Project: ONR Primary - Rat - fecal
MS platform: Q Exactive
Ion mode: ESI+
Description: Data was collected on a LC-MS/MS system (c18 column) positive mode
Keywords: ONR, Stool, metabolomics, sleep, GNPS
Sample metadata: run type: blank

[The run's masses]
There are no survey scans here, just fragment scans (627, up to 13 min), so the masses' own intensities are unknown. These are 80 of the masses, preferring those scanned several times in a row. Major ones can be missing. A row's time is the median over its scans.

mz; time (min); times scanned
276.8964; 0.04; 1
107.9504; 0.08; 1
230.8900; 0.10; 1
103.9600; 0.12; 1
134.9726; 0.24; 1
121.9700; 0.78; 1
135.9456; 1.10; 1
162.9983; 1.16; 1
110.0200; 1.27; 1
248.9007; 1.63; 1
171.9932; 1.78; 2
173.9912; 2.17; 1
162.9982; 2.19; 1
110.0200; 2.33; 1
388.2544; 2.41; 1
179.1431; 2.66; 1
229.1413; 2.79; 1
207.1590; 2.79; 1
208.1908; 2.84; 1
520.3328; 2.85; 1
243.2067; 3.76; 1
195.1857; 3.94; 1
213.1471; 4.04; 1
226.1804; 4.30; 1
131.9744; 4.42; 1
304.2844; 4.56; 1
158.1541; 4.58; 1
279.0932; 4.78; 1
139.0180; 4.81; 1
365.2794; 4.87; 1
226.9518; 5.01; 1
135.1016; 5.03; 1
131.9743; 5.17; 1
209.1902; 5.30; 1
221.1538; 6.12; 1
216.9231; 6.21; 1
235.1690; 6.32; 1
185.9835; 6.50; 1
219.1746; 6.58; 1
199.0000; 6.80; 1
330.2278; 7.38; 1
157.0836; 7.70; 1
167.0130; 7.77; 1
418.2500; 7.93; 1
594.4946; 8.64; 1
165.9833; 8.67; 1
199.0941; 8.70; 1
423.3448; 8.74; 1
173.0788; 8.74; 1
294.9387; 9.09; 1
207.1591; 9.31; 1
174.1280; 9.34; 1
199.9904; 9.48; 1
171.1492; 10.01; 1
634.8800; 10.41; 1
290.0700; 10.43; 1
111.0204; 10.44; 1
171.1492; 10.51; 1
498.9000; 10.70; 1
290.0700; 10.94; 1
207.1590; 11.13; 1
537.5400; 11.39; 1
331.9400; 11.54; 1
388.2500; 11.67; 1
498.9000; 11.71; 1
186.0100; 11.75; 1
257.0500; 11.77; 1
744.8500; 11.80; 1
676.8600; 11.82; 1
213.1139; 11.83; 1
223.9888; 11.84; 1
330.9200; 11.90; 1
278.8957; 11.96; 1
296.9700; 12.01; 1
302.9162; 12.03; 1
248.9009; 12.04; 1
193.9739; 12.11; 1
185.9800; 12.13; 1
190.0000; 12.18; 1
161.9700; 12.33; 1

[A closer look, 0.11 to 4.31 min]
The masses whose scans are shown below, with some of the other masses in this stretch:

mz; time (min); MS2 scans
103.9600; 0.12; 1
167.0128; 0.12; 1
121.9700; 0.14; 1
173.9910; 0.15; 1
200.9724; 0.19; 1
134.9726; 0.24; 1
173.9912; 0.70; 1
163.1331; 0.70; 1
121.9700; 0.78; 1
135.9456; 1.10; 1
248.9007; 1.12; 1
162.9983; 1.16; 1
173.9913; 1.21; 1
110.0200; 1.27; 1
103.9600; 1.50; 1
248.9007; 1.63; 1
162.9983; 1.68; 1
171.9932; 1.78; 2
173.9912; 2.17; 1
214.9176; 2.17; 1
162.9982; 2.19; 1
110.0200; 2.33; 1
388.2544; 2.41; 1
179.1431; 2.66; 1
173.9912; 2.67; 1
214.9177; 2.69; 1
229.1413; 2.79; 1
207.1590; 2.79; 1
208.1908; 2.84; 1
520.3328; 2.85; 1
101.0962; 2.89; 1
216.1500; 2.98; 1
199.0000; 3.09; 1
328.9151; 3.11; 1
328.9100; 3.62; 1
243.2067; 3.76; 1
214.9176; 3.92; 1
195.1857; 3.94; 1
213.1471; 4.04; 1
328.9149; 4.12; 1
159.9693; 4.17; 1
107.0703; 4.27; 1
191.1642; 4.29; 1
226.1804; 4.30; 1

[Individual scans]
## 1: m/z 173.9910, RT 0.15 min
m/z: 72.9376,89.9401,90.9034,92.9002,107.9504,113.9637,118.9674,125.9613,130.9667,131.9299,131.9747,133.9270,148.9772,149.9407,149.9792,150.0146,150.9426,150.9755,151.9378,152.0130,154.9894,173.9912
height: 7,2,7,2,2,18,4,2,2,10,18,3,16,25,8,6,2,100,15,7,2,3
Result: Likely inorganic or metal-containing ion.

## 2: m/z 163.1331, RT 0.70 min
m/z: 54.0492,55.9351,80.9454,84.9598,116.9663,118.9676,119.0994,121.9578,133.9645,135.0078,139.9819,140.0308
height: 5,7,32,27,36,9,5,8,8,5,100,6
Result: Tentative composition C8H19O3+. Much of the strong signal is not assigned to this ion.

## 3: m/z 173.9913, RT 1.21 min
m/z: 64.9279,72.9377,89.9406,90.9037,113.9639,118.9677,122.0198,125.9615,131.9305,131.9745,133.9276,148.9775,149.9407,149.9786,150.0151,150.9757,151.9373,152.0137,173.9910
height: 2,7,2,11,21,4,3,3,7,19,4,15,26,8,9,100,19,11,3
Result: Likely inorganic or metal-containing ion.

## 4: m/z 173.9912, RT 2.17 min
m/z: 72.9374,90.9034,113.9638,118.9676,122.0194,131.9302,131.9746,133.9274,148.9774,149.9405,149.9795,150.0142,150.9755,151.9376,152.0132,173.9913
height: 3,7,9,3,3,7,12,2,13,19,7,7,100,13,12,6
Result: Likely inorganic or metal-containing ion.

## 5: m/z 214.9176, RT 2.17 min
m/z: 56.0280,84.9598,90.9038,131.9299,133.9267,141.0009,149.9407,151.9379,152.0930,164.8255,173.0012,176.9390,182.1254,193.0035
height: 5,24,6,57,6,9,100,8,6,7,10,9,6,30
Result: Likely inorganic or metal-containing ion.

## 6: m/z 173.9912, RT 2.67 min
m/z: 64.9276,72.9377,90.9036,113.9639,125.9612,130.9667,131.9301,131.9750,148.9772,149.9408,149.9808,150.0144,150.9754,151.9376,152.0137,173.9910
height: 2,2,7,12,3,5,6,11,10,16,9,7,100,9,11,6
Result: Likely inorganic or metal-containing ion.

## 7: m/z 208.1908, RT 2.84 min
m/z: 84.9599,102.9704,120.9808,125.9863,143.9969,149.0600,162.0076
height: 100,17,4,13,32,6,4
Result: Tentative composition C10H26NO3+. The call may need more than this one scan. Much of the strong signal is not assigned to this ion.

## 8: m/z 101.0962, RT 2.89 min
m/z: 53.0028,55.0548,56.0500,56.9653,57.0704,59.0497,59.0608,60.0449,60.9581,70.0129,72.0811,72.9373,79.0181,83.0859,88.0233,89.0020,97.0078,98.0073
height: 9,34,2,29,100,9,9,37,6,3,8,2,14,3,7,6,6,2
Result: C6H13O+; most likely C6H12O as [M+H]+. No structure assigned. Likely class: Organooxygen compounds.
Candidates for C6H12O [M+H]+, with the chance of each:
- n-Butyl vinyl ether, C=COCCCC, p=0.06
- 3,3-Dimethylbutyraldehyde, CC(C)(C)CC=O, p=0.04
- something else, p=0.90
Fragment ions:
- 59.0497 = C3H7O+ loss of C3H6
- 57.0704 = C4H9+ loss of C2H4O
- 55.0548 = C4H7+ loss of C2H6O

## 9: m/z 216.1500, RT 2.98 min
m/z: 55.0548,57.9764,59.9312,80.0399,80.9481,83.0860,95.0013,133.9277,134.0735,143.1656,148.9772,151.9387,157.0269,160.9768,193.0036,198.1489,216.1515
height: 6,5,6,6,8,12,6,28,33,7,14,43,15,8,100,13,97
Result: Tentative composition C12H23ClN+. The call may need more than this one scan. Much of the strong signal is not assigned to this ion.

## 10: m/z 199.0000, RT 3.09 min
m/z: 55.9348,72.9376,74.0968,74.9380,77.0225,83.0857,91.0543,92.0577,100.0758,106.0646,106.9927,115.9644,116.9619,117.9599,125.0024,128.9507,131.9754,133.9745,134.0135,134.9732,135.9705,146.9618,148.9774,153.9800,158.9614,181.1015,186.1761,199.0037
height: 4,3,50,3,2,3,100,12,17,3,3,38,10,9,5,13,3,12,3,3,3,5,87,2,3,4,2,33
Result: Likely inorganic or metal-containing ion.

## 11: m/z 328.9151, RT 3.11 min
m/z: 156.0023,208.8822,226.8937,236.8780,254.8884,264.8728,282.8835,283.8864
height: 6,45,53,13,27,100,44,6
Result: Likely inorganic or metal-containing ion.

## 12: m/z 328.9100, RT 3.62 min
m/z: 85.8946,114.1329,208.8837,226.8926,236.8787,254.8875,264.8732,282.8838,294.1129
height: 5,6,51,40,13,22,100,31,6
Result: Likely inorganic or metal-containing ion.

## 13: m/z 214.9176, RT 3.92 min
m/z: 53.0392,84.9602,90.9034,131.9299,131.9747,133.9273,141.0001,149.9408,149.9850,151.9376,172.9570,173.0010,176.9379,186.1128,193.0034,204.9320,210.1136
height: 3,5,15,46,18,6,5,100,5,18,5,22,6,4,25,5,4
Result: Likely inorganic or metal-containing ion.

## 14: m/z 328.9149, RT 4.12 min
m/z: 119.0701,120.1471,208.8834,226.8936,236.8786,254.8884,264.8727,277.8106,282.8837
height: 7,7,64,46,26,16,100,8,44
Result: Likely inorganic or metal-containing ion.

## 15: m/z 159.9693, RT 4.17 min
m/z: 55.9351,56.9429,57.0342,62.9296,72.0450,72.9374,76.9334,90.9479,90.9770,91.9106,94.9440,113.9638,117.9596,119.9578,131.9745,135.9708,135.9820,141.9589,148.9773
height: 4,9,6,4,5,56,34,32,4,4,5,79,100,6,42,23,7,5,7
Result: Likely inorganic or metal-containing ion.

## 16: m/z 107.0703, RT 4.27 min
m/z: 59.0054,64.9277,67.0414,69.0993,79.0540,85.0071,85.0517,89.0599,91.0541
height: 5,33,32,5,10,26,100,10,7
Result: Tentative composition C4H11O3+. The call may need more than this one scan. Much of the strong signal is not assigned to this ion.

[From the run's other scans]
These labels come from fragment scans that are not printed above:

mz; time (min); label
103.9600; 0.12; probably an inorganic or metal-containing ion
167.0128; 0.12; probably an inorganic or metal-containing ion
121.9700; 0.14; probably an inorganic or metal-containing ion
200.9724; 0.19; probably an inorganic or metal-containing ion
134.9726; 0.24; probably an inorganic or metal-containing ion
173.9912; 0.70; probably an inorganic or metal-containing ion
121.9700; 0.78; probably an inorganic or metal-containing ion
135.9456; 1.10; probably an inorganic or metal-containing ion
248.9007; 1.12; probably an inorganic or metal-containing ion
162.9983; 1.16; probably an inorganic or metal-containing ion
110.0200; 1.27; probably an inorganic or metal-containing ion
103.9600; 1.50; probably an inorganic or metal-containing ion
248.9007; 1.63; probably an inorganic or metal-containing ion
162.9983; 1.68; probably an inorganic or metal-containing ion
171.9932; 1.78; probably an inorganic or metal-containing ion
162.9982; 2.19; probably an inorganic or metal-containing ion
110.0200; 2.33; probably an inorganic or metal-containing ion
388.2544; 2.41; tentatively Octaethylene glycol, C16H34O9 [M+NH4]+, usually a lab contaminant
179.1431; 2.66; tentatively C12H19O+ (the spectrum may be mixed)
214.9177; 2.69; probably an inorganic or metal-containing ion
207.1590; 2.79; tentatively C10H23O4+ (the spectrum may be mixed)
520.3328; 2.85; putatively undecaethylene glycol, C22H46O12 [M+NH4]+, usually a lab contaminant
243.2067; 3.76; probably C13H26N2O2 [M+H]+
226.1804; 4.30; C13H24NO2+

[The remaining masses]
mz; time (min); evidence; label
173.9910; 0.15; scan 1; probably an inorganic or metal-containing ion
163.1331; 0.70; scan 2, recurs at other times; tentatively C8H19O3+ (the spectrum may be mixed) (perhaps background, or a peak's tail)
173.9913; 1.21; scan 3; probably an inorganic or metal-containing ion
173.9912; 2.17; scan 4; probably an inorganic or metal-containing ion
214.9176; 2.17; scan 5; probably an inorganic or metal-containing ion
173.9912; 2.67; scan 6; probably an inorganic or metal-containing ion
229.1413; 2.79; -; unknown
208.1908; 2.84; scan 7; tentatively C10H26NO3+ (the spectrum may be mixed)
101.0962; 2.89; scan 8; probably C6H12O [M+H]+
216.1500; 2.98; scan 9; tentatively C12H23ClN+ (the spectrum may be mixed)
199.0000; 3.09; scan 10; probably an inorganic or metal-containing ion
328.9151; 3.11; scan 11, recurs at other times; probably an inorganic or metal-containing ion (perhaps background, or a peak's tail)
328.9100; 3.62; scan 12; probably an inorganic or metal-containing ion
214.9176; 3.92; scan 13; probably an inorganic or metal-containing ion
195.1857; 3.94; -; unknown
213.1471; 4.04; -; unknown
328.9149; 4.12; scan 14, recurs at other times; probably an inorganic or metal-containing ion (perhaps background, or a peak's tail)
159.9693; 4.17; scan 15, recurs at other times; probably an inorganic or metal-containing ion (perhaps background, or a peak's tail)
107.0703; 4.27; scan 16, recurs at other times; tentatively C4H11O3+ (the spectrum may be mixed) (perhaps background, or a peak's tail)
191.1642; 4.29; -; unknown